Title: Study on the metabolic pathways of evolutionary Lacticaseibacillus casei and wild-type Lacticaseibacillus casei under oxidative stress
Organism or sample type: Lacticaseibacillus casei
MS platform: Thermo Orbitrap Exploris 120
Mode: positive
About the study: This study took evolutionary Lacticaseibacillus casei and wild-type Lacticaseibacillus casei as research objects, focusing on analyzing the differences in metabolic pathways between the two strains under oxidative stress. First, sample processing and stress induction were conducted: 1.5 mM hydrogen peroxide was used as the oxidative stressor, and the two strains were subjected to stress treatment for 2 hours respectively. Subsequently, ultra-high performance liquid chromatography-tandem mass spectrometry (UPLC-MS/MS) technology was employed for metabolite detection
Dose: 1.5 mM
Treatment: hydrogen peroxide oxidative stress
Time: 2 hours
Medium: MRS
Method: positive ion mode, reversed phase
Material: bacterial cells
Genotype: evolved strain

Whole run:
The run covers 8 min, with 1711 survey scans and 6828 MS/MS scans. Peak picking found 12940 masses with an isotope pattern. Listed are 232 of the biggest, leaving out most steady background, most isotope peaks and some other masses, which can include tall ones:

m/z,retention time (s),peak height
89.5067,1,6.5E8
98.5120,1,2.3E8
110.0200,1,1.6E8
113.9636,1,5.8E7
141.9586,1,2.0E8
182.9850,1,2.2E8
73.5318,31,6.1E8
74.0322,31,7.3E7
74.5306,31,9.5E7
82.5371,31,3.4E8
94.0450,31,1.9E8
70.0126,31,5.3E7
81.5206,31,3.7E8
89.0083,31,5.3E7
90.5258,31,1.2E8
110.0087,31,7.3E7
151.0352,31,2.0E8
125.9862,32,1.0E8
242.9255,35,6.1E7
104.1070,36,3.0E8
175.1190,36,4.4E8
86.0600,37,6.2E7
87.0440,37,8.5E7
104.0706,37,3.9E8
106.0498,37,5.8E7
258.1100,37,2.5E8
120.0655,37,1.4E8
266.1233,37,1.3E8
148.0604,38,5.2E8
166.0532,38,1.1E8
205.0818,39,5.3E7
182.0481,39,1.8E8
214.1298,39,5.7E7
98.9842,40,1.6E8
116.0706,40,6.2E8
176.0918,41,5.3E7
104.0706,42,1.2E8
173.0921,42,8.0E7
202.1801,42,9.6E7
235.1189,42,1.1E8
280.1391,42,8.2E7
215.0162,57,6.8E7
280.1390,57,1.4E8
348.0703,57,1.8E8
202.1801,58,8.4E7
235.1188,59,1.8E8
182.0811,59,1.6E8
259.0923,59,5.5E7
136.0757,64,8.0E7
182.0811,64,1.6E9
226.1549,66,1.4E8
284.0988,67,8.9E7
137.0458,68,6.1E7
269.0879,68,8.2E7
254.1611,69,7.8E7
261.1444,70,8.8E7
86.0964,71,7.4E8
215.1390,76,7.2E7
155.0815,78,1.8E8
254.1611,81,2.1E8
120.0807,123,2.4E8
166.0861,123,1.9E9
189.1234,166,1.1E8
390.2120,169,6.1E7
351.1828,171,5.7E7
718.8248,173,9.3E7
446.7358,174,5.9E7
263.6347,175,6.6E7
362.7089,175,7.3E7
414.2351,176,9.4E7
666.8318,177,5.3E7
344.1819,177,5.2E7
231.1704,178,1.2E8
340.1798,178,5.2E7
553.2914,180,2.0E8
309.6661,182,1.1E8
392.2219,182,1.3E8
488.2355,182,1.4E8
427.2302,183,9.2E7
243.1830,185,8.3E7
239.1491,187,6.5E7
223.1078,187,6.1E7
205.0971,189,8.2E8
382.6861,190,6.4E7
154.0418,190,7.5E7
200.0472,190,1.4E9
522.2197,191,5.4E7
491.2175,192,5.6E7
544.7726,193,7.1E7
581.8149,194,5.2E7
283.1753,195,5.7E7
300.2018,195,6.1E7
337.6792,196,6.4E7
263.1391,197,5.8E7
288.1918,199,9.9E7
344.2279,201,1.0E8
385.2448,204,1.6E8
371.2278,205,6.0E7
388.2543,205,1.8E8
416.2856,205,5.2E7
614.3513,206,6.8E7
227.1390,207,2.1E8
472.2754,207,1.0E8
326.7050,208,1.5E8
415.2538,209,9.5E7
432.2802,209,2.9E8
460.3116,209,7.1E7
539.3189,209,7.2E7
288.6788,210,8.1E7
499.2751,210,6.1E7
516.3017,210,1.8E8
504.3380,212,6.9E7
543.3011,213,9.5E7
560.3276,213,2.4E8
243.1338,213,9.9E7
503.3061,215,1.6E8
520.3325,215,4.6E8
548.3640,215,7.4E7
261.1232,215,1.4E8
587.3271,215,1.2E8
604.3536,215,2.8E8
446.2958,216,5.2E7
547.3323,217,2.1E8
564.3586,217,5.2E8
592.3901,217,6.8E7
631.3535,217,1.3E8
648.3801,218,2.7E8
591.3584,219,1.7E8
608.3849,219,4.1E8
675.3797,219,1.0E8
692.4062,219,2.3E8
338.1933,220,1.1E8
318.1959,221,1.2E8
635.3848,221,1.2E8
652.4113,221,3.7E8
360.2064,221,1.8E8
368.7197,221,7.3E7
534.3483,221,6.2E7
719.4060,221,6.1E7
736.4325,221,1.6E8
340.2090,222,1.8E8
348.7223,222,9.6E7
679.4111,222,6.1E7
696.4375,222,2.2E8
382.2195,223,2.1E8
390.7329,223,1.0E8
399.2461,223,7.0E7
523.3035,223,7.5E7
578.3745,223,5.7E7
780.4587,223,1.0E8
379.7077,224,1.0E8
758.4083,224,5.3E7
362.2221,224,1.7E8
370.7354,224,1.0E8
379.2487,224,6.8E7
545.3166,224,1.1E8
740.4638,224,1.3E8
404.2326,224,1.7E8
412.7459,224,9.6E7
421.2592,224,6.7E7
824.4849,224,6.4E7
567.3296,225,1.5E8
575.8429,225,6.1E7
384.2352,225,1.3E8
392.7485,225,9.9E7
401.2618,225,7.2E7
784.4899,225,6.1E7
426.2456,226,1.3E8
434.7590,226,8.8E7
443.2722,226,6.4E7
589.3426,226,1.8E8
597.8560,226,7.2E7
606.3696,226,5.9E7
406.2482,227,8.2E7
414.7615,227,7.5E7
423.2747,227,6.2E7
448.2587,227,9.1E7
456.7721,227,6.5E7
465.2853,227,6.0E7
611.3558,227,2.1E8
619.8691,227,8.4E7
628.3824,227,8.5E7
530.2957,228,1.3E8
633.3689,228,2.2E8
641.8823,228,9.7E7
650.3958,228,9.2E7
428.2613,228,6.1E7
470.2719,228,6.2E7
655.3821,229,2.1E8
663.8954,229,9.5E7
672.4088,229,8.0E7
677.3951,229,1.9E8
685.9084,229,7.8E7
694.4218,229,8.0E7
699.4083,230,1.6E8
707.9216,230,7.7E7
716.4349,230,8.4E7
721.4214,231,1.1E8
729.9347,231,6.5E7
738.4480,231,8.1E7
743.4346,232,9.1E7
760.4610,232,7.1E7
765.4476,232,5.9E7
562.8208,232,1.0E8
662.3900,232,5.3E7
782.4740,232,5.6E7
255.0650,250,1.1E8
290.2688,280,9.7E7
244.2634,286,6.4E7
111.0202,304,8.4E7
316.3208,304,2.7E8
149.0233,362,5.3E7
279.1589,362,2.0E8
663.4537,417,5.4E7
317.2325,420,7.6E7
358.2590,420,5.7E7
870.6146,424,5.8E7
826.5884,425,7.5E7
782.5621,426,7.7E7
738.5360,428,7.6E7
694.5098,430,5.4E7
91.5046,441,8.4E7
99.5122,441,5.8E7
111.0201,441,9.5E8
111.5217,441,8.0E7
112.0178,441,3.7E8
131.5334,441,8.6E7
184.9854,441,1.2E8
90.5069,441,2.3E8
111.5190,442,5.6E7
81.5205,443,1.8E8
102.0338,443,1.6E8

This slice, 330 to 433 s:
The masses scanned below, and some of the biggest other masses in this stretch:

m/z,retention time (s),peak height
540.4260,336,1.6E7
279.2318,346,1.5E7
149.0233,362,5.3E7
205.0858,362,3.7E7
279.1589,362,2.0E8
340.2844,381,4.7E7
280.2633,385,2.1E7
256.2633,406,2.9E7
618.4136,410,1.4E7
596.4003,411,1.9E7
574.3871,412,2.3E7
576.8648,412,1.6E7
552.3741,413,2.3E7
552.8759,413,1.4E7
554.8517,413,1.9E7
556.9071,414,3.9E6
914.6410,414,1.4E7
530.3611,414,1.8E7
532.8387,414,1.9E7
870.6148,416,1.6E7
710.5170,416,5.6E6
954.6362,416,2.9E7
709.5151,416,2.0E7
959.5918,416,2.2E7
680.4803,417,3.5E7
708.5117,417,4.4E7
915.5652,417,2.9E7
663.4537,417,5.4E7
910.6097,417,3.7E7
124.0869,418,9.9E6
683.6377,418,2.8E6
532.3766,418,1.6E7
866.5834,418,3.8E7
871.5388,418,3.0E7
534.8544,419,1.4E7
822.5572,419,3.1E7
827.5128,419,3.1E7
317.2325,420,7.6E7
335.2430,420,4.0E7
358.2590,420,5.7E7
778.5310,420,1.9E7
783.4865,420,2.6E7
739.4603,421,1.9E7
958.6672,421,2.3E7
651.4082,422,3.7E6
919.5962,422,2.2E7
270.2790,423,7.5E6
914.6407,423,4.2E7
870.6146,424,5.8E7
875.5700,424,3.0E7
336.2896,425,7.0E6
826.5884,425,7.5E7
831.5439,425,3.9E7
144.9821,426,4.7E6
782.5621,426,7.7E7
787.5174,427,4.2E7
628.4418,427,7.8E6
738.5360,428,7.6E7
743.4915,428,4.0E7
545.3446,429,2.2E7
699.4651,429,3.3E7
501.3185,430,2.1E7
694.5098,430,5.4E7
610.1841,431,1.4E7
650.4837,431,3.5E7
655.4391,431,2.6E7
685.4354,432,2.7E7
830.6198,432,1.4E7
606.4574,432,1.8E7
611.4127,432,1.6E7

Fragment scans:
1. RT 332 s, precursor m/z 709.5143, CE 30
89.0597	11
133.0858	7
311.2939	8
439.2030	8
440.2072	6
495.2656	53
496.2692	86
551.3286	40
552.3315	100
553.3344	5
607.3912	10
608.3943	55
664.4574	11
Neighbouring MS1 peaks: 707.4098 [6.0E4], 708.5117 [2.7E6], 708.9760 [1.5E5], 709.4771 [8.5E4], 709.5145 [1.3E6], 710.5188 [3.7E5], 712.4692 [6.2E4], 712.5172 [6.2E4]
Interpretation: Mass differences fit C2H7N to 664.4574. By mass alone: 133.0858 C6H13O3+, 89.0597 C4H9O2+.

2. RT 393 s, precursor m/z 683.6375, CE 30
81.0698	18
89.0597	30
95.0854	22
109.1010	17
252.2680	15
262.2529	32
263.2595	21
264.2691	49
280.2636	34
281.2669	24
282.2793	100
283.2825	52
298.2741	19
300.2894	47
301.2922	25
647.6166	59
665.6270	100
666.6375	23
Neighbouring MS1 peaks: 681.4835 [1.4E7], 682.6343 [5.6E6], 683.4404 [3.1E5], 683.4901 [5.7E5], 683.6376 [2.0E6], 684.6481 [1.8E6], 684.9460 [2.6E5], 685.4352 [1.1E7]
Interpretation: Ion formula probably C42H84NO5+. Estimated probability 0.89. Class: Sphingolipids. What was isolated is the M+1 isotope of that ion.

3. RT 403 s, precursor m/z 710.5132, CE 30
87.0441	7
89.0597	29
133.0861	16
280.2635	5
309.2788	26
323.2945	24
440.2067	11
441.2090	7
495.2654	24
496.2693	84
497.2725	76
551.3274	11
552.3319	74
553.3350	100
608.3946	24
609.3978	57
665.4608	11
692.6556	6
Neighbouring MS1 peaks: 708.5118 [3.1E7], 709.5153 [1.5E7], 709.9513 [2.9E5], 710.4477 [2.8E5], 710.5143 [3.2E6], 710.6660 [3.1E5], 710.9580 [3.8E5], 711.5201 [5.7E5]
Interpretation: By mass alone: 133.0861 C6H13O3+, 89.0597 C4H9O2+, 87.0441 C4H7O2+. Often a marker: 133.0861 (polyethylene glycol unit), 89.0597 (polyethylene glycol unit); isomers are possible.

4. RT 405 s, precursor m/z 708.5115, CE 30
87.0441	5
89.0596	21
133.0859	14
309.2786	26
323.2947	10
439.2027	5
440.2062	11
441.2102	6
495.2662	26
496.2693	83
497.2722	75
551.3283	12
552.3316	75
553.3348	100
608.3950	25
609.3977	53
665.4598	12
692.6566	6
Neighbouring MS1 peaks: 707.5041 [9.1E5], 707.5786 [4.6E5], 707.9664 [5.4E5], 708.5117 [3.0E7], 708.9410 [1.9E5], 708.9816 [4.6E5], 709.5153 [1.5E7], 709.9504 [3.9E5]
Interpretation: By mass alone: 133.0859 C6H13O3+, 89.0596 C4H9O2+, 87.0441 C4H7O2+. Often a marker: 89.0596 (polyethylene glycol unit); isomers are possible.

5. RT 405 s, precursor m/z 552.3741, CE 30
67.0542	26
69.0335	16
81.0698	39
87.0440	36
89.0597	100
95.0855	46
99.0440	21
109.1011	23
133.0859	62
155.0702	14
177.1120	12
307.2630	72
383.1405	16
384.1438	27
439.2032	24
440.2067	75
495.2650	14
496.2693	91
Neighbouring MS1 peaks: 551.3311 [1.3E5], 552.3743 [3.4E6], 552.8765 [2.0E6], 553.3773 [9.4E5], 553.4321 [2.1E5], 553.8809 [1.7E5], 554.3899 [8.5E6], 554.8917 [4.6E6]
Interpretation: By mass alone: 155.0702 C8H11O3+, 133.0859 C6H13O3+, 109.1011 C8H13+, 99.0440 C5H7O2+, 95.0855 C7H11+, 89.0597 C4H9O2+, 87.0440 C4H7O2+, 81.0698 C6H9+, 69.0335 C4H5O+, 67.0542 C5H7+. Often a marker: 133.0859 (polyethylene glycol unit), 89.0597 (polyethylene glycol unit); isomers are possible.

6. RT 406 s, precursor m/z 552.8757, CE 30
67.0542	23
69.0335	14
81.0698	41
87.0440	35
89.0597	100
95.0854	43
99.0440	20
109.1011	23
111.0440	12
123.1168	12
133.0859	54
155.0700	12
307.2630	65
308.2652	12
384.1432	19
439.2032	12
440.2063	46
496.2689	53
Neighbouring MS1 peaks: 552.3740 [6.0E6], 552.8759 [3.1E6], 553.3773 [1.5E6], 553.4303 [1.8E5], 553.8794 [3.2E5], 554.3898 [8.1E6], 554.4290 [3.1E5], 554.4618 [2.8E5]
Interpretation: By mass alone: 155.0700 C8H11O3+, 133.0859 C6H13O3+, 123.1168 C9H15+, 111.0440 C6H7O2+, 109.1011 C8H13+, 99.0440 C5H7O2+, 95.0854 C7H11+, 89.0597 C4H9O2+, 87.0440 C4H7O2+, 81.0698 C6H9+, 69.0335 C4H5O+, 67.0542 C5H7+. Often a marker: 133.0859 (polyethylene glycol unit), 89.0597 (polyethylene glycol unit); isomers are possible. The spectrum may be mixed.

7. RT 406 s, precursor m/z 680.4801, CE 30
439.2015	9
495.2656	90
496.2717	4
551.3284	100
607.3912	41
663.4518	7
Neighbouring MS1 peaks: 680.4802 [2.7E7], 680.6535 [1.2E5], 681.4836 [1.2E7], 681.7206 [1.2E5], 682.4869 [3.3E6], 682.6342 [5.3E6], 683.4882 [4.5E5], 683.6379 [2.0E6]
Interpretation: Tentatively Tris(2,4-di-tert-butylphenyl)phosphate, CC(C)(C)c1ccc(OP(=O)(Oc2ccc(C(C)(C)C)cc2C(C)(C)C)Oc2ccc(C(C)(C)C)cc2C(C)(C)C)c(C(C)(C)C)c1 (C42H63O4P, [M+NH4]+). Estimated probability 0.63.
Ranked candidates for C42H63O4P [M+NH4]+:
  Tris(2,4-di-tert-butylphenyl)phosphate, CC(C)(C)c1ccc(OP(=O)(Oc2ccc(C(C)(C)C)cc2C(C)(C)C)Oc2ccc(C(C)(C)C)cc2C(C)(C)C)c(C(C)(C)C)c1, p=0.63
  none of these, p=0.37
Fragment ions:
  663.4518: C42H64O4P+
  607.3912: C38H56O4P+
  551.3284: C34H48O4P+
  495.2656: C30H40O4P+

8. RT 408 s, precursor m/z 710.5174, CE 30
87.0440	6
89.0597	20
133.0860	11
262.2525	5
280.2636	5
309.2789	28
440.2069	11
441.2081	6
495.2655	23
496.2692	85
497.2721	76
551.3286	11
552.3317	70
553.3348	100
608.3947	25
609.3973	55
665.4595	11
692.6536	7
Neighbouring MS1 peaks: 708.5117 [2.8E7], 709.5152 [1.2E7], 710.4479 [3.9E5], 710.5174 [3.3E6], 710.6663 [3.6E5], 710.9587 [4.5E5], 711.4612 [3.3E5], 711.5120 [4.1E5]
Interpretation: Mass differences fit C2H7N to 665.4595. By mass alone: 133.0860 C6H13O3+, 89.0597 C4H9O2+, 87.0440 C4H7O2+. Often a marker: 89.0597 (polyethylene glycol unit); isomers are possible.

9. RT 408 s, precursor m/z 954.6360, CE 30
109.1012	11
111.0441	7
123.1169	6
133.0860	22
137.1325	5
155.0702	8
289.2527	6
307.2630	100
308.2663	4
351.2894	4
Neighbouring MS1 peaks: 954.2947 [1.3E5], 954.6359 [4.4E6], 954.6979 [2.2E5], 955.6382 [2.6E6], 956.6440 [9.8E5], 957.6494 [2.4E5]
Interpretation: By mass alone: 155.0702 C8H11O3+, 133.0860 C6H13O3+, 123.1169 C9H15+, 111.0441 C6H7O2+, 109.1012 C8H13+. Often a marker: 133.0860 (polyethylene glycol unit); isomers are possible.

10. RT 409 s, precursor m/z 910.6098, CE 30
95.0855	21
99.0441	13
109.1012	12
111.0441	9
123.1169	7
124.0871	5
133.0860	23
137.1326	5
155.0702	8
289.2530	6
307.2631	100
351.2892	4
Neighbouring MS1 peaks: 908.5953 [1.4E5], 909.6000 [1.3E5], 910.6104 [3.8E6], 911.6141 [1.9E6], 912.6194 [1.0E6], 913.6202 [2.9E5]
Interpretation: By mass alone: 155.0702 C8H11O3+, 137.1326 C10H17+, 133.0860 C6H13O3+, 124.0871 C6H10N3+, 123.1169 C9H15+, 111.0441 C6H7O2+, 109.1012 C8H13+, 99.0441 C5H7O2+, 95.0855 C7H11+. Often a marker: 133.0860 (polyethylene glycol unit); isomers are possible.

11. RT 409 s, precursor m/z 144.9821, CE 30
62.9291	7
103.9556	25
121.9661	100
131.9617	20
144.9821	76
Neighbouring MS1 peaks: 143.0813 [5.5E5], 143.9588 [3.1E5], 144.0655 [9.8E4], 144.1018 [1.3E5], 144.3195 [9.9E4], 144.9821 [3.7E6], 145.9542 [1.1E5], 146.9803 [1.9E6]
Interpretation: Reads as inorganic or metal-containing ion. Estimated probability 0.80.

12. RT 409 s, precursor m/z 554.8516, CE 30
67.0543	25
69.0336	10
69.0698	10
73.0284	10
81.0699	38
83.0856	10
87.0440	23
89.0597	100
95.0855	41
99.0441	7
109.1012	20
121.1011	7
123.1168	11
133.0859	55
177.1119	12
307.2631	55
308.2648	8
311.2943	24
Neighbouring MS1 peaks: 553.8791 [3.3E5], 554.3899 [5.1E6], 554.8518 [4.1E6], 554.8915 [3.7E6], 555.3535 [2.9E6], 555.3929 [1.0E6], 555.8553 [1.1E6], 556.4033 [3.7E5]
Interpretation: Reads as multiply charged ion. Another ion of the same compound would help confirm this. Estimated probability 0.90. The spectrum may be mixed.

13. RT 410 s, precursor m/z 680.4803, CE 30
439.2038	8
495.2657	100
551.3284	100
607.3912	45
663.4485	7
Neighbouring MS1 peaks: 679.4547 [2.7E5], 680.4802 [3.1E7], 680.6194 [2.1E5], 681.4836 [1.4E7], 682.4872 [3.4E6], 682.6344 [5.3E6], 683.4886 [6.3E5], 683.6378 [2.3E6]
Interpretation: Tentatively Tris(2,4-di-tert-butylphenyl)phosphate, CC(C)(C)c1ccc(OP(=O)(Oc2ccc(C(C)(C)C)cc2C(C)(C)C)Oc2ccc(C(C)(C)C)cc2C(C)(C)C)c(C(C)(C)C)c1 (C42H63O4P, [M+NH4]+). Estimated probability 0.63. Class: Organic phosphoric acids and derivatives.
Ranked candidates for C42H63O4P [M+NH4]+:
  Tris(2,4-di-tert-butylphenyl)phosphate, CC(C)(C)c1ccc(OP(=O)(Oc2ccc(C(C)(C)C)cc2C(C)(C)C)Oc2ccc(C(C)(C)C)cc2C(C)(C)C)c(C(C)(C)C)c1, p=0.63
  none of these, p=0.37
Fragment ions:
  607.3912: C38H56O4P+
  551.3284: C34H48O4P+
  495.2657: C30H40O4P+
  439.2038: C26H32O4P+

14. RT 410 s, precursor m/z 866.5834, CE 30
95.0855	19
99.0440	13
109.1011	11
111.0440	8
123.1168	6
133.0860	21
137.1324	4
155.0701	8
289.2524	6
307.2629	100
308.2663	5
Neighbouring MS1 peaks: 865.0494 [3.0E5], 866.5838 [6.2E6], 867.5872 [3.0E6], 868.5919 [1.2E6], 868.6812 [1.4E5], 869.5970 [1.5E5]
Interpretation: Ion formula probably C44H84NO15+. Estimated probability 0.68.
Fragment ions:
  307.2629: C20H35O2+
  289.2524: C20H33O+
  155.0701: C8H11O3+
  137.1324: C10H17+
  133.0860: C6H13O3+
  123.1168: C9H15+
  111.0440: C6H7O2+
  109.1011: C8H13+
  99.0440: C5H7O2+
  95.0855: C7H11+

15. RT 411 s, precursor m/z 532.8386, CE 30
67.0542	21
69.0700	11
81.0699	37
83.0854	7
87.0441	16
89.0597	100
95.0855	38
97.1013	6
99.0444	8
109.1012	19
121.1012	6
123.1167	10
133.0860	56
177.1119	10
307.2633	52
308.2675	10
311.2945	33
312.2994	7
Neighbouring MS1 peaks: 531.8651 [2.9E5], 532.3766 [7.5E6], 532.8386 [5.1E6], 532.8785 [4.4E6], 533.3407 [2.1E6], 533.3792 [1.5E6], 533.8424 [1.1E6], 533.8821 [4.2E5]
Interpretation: Reads as multiply charged ion. Another ion of the same compound would help confirm this. Estimated probability 0.90. The spectrum may be mixed.

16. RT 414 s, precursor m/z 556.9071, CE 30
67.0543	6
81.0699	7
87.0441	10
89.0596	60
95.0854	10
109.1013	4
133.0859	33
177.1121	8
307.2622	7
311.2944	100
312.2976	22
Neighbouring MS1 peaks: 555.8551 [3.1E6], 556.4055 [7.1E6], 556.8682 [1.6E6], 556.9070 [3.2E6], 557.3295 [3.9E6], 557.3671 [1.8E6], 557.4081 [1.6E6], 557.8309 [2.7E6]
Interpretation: By mass alone: 133.0859 C6H13O3+, 95.0854 C7H11+, 89.0596 C4H9O2+, 87.0441 C4H7O2+, 81.0699 C6H9+, 67.0543 C5H7+. Often a marker: 133.0859 (polyethylene glycol unit), 89.0596 (polyethylene glycol unit); isomers are possible. The spectrum may be mixed.

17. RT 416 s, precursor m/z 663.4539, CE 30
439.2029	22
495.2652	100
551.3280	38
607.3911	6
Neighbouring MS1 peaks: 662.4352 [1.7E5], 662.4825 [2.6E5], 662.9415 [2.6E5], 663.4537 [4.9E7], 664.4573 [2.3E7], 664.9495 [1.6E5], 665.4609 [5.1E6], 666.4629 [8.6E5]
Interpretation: [M+H]+ of Tris(2,4-di-tert-butylphenyl)phosphate (C42H63O4P); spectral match. CC(C)(C)c1ccc(OP(=O)(Oc2ccc(C(C)(C)C)cc2C(C)(C)C)Oc2ccc(C(C)(C)C)cc2C(C)(C)C)c(C(C)(C)C)c1.
Fragment ions:
  607.3911: C38H56O4P+
  551.3280: C34H48O4P+
  495.2652: C30H40O4P+
  439.2029: C26H32O4P+

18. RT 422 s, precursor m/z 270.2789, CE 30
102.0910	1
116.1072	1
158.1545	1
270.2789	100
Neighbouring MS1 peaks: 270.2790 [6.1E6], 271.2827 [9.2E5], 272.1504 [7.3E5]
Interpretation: Ion C17H36NO+, likely [M+H]+ of C17H35NO; structure open. Estimated probability 0.98.
Ranked candidates for C17H35NO [M+H]+:
  N-octylnonanamide, CCCCCCCCNC(=O)CCCCCCCC, p=0.47
  7-methyl-N-octyloctanamide, CCCCCCCCNC(=O)CCCCCC(C)C, p=0.08
  N-dodecylpentanamide, CCCCCCCCCCCCNC(=O)CCCC, p=0.05
  none of these, p=0.40
Fragment ions:
  270.2789: precursor
  158.1545: C9H20NO+
  116.1072: C6H14NO+
  102.0910: C5H12NO+

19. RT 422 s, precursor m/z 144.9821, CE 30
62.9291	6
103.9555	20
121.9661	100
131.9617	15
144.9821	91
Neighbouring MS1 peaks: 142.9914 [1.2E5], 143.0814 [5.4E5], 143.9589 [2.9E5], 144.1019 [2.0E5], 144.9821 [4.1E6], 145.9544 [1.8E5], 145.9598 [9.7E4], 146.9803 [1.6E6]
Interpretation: Reads as inorganic or metal-containing ion. Estimated probability 0.80.

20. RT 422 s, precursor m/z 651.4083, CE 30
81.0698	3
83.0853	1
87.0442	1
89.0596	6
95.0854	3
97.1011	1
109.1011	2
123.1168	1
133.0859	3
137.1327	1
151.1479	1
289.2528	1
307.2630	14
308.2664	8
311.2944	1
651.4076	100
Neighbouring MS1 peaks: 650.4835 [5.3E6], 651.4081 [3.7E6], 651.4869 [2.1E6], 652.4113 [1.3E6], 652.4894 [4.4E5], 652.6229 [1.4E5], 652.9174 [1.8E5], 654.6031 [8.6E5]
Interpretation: Ion formula probably C32H55N6O8+. The call may need more than this one scan. Estimated probability 0.70.
Fragment ions:
  651.4076: precursor
  311.2944: C20H39O2+
  308.2664: C13H34N5O3+
  307.2630: C20H35O2+
  289.2528: C20H33O+
  151.1479: C11H19+
  137.1327: C10H17+
  123.1168: C9H15+
  109.1011: C8H13+
  97.1011: C7H13+
  95.0854: C7H11+
  87.0442: C4H7O2+
  83.0853: C6H11+
  81.0698: C6H9+

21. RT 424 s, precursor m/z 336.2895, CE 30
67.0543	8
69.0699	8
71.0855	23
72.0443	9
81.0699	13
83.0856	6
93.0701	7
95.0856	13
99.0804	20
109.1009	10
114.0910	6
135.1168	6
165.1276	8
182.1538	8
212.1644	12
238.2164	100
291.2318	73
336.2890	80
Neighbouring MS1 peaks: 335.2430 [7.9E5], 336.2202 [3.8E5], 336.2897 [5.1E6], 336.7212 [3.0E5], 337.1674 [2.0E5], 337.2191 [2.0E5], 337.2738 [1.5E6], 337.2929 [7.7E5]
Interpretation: Ion C21H38NO2+, likely [M+H]+ of C21H37NO2; structure open. Estimated probability 0.73.
Fragment ions:
  336.2890: precursor
  291.2318: C19H31O2+
  238.2164: C15H28NO+
  212.1644: C12H22NO2+
  182.1538: C11H20NO+
  165.1276: C11H17O+
  135.1168: C10H15+
  114.0910: C6H12NO+
  109.1009: C8H13+
  99.0804: C6H11O+
  95.0856: C7H11+
  93.0701: C7H9+
  83.0856: C6H11+
  81.0699: C6H9+
  72.0443: C3H6NO+
  71.0855: C5H11+
  69.0699: C5H9+
  67.0543: C5H7+

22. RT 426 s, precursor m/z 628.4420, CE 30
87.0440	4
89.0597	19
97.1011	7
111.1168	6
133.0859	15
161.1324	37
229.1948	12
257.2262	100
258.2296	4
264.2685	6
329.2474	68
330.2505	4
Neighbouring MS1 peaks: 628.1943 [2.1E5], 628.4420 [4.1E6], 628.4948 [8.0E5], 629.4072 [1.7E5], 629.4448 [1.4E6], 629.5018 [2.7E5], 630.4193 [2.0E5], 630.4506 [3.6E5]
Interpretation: Ion C34H62NO9+, likely [M+NH4]+ of C34H58O9; structure open. Estimated probability 0.93. Class: Prenol lipids.
Ranked candidates for C34H58O9 [M+NH4]+:
  CC(C)C1=CC2=CCC3C(C)(C(=O)OCCOCCOCCOCCOCCOCCOCCO)CCCC3(C)C2CC1 (in silico), p=0.17
  none of these, p=0.83
Fragment ions:
  329.2474: C22H33O2+
  264.2685: C18H34N+
  257.2262: C19H29+
  229.1948: C17H25+
  161.1324: C12H17+
  111.1168: C8H15+
  97.1011: C7H13+
  87.0440: C4H7O2+

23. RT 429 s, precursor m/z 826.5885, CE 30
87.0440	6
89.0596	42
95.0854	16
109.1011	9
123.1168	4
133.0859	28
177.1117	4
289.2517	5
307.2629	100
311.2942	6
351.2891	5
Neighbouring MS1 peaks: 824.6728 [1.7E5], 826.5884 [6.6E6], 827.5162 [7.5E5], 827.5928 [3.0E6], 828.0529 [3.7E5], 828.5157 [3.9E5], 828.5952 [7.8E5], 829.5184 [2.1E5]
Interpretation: Ion C42H84NO14+, likely [M+NH4]+ of C42H80O14; structure open. Estimated probability 0.77.
Ranked candidates for C42H80O14 [M+NH4]+:
  CCCCCC=CCC=CCCCCCCCC(=O)OCCOCCOCCOCCOCCOCCOCCOCCOCCOCCOCCOCCO (in silico), p=0.18
  none of these, p=0.82
Fragment ions:
  351.2891: C22H39O3+
  311.2942: C20H39O2+
  307.2629: C20H35O2+
  289.2517: C20H33O+
  177.1117: C8H17O4+
  133.0859: C6H13O3+
  123.1168: C9H15+
  109.1011: C8H13+
  95.0854: C7H11+
  89.0596: C4H9O2+
  87.0440: C4H7O2+

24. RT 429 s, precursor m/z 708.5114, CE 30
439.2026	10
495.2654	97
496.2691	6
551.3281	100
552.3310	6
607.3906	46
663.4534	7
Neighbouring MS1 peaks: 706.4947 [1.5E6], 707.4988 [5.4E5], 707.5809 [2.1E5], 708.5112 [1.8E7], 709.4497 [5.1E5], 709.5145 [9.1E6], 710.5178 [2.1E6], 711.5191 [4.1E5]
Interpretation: Candidate ion formulas, none certain: C44H71NO4P+, score 0.31.

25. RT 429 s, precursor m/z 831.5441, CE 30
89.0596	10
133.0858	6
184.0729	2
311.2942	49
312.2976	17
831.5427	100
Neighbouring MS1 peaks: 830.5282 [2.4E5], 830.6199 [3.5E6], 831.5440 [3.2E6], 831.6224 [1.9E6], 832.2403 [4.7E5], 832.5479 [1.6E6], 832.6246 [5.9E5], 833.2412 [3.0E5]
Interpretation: Comes out with scan 23, and together they fit one molecule, C42H80O14, as [M+NH4]+ there and [M+Na]+ here. So this ion is probably C42H80NaO14+.
Fragment ions:
  831.5427: precursor
  311.2942: C20H39O2+
  133.0858: C6H13O3+
  89.0596: C4H9O2+

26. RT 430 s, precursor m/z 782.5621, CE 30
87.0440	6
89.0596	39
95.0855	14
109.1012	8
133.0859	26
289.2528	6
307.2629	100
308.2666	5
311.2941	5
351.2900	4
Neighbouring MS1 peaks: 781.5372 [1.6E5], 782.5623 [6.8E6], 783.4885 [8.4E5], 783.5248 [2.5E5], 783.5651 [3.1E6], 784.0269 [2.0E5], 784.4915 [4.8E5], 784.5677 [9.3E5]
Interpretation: Ion C40H80NO13+, likely [M+NH4]+ of C40H76O13; structure open. Estimated probability 0.78.
Ranked candidates for C40H76O13 [M+NH4]+:
  CCCCCC=CCC=CCCCCCCCC(=O)OCCOCCOCCOCCOCCOCCOCCOCCOCCOCCOCCO (in silico), p=0.20
  none of these, p=0.80
Fragment ions:
  351.2900: C22H39O3+
  311.2941: C20H39O2+
  307.2629: C20H35O2+
  289.2528: C20H33O+
  133.0859: C6H13O3+
  109.1012: C8H13+
  95.0855: C7H11+
  89.0596: C4H9O2+
  87.0440: C4H7O2+

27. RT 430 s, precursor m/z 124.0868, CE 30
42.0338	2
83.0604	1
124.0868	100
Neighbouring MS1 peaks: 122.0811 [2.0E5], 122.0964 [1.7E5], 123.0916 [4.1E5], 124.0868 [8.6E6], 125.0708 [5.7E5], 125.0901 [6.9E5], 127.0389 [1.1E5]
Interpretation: Ion formula C6H10N3+; adduct and structure open. Estimated probability 0.98.
Fragment ions:
  124.0868: precursor
  83.0604: C4H7N2+
  42.0338: C2H4N+

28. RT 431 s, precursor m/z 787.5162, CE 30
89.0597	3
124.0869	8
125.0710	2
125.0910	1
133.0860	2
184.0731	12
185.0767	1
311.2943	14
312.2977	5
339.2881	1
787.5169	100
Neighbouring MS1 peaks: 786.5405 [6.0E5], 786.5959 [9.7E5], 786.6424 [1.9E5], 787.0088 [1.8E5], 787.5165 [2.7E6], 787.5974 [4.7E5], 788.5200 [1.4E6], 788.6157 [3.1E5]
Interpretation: Comes out with scan 26, and the two masses fit one molecule, C40H76O13, as [M+NH4]+ there and [M+Na]+ here. Going by this scan only: By mass alone: 133.0860 C6H13O3+, 125.0710 C6H9N2O+, 124.0869 C6H10N3+, 89.0597 C4H9O2+. Often a marker: 89.0597 (polyethylene glycol unit); isomers are possible.

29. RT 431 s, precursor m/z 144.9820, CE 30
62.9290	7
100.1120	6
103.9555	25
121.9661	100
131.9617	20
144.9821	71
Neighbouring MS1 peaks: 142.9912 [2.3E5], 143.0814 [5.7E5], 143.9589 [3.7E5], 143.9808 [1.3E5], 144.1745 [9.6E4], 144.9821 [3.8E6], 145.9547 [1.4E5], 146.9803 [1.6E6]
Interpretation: Reads as inorganic or metal-containing ion. Estimated probability 0.80.

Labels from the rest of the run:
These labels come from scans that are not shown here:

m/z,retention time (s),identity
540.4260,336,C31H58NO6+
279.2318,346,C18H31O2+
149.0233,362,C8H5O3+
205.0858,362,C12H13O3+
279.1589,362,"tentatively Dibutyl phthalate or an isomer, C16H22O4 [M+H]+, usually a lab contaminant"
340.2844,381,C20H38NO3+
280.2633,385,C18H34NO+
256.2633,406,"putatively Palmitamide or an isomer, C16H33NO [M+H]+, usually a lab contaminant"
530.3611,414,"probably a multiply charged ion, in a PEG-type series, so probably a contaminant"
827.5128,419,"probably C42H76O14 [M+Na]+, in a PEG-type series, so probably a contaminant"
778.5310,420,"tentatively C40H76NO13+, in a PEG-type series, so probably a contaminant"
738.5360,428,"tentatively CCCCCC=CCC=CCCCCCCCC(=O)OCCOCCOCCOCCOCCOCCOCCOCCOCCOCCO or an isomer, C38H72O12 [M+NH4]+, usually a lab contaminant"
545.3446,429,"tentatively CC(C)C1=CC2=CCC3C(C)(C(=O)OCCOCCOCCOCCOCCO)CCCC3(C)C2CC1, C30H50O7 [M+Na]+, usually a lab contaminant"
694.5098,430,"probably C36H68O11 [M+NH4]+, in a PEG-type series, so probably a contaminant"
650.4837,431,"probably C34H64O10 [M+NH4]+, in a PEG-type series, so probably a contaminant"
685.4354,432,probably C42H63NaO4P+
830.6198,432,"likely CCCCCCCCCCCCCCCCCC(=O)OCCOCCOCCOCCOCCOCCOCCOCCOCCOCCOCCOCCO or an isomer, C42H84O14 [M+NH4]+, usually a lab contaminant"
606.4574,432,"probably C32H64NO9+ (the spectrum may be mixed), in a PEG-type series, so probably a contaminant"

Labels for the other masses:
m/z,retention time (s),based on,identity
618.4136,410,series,"probably a PEG-type polymer or detergent, in a series with steps of C2H4O"
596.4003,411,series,"probably a PEG-type polymer or detergent, in a series with steps of C2H4O"
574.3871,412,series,"probably a PEG-type polymer or detergent, in a series with steps of C2H4O"
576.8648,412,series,"probably a PEG-type polymer or detergent, in a series with steps of C2H4O"
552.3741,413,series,"probably a PEG-type polymer or detergent, in a series with steps of C2H4O"
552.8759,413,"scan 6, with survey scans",probably an isotope peak of 552.3741
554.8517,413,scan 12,"probably a multiply charged ion, in a PEG-type series, so probably a contaminant"
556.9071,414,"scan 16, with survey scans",probably an isotope peak of 556.4054
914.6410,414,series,"probably a PEG-type polymer or detergent, in a series with steps of C2H4O"
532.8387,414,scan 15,"probably a multiply charged ion, in a PEG-type series, so probably a contaminant"
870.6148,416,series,"probably a PEG-type polymer or detergent, in a series with steps of C2H4O"
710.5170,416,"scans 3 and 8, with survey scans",probably an isotope peak of 708.5117
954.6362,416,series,"probably a PEG-type polymer or detergent, in a series with steps of C2H4O"
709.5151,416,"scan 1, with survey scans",probably an isotope peak of 708.5117
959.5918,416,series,"probably a PEG-type polymer or detergent, in a series with steps of C2H4O"
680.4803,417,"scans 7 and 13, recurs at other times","tentatively Tris(2,4-di-tert-butylphenyl)phosphate, C42H63O4P [M+NH4]+, usually a lab contaminant (perhaps background, or a peak's tail)"
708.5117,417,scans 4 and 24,unknown
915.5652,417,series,"probably a PEG-type polymer or detergent, in a series with steps of C2H4O"
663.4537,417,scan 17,"putatively Tris(2,4-di-tert-butylphenyl)phosphate, C42H63O4P [M+H]+, usually a lab contaminant"
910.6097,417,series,"probably a PEG-type polymer or detergent, in a series with steps of C2H4O"
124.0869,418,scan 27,C6H10N3+
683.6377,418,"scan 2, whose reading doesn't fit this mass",unknown
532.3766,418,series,"probably a PEG-type polymer or detergent, in a series with steps of C2H4O"
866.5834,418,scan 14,"tentatively C44H84NO15+, in a PEG-type series, so probably a contaminant"
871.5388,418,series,"probably a PEG-type polymer or detergent, in a series with steps of C2H4O"
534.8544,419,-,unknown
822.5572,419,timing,"probably [M+NH4]+ of the molecule that gives 827.5128 (C42H76O14), in a PEG-type series, so probably a contaminant"
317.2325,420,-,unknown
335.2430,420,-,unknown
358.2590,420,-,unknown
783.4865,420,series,"probably a PEG-type polymer or detergent, in a series with steps of C2H4O"
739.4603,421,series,"probably a PEG-type polymer or detergent, in a series with steps of C2H4O"
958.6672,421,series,"probably a PEG-type polymer or detergent, in a series with steps of C2H4O"
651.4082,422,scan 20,tentatively C32H55N6O8+
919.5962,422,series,"probably a PEG-type polymer or detergent, in a series with steps of C2H4O"
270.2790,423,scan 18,probably C17H35NO [M+H]+
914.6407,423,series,"probably a PEG-type polymer or detergent, in a series with steps of C2H4O"
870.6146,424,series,"probably a PEG-type polymer or detergent, in a series with steps of C2H4O"
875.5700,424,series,"probably a PEG-type polymer or detergent, in a series with steps of C2H4O"
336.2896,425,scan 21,probably C21H37NO2 [M+H]+
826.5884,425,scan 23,"probably C42H80O14 [M+NH4]+, in a PEG-type series, so probably a contaminant"
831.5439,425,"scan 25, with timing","probably [M+Na]+ of the molecule that gives 826.5884 (C42H80O14), in a PEG-type series, so probably a contaminant"
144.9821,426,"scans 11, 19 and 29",probably an inorganic or metal-containing ion
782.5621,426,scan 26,"probably C40H76O13 [M+NH4]+, in a PEG-type series, so probably a contaminant"
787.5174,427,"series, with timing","probably [M+Na]+ of the molecule that gives 782.5621 (C40H76O13), in a PEG-type series, so probably a contaminant"
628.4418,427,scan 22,probably C34H58O9 [M+NH4]+
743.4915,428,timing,"probably [M+Na]+ of the molecule that gives 738.5360 (C38H72O12), usually a lab contaminant"
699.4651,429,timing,"probably [M+Na]+ of the molecule that gives 694.5098 (C36H68O11), in a PEG-type series, so probably a contaminant"
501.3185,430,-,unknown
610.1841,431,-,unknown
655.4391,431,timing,"probably [M+Na]+ of the molecule that gives 650.4837 (C34H64O10), in a PEG-type series, so probably a contaminant"
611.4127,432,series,"probably a PEG-type polymer or detergent, in a series with steps of C2H4O"

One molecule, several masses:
- At 419 s, 2 masses probably come from one molecule, C42H76O14, in a PEG-type series, so probably a contaminant: 827.5128 [M+Na]+ and 822.5572 [M+NH4]+.
- At 425 s, 2 masses probably come from one molecule, C42H80O14, in a PEG-type series, so probably a contaminant: 826.5884 [M+NH4]+ and 831.5439 [M+Na]+.
- At 426 s, 2 masses probably come from one molecule, C40H76O13, in a PEG-type series, so probably a contaminant: 782.5621 [M+NH4]+ and 787.5174 [M+Na]+.
- At 428 s, 2 masses probably come from one molecule, tentatively CCCCCC=CCC=CCCCCCCCC(=O)OCCOCCOCCOCCOCCOCCOCCOCCOCCOCCO or an isomer (C38H72O12), usually a lab contaminant: 738.5360 [M+NH4]+ and 743.4915 [M+Na]+.
- At 430 s, 2 masses probably come from one molecule, C36H68O11, in a PEG-type series, so probably a contaminant: 694.5098 [M+NH4]+ and 699.4651 [M+Na]+.
- At 431 s, 2 masses probably come from one molecule, C34H64O10, in a PEG-type series, so probably a contaminant: 650.4837 [M+NH4]+ and 655.4391 [M+Na]+.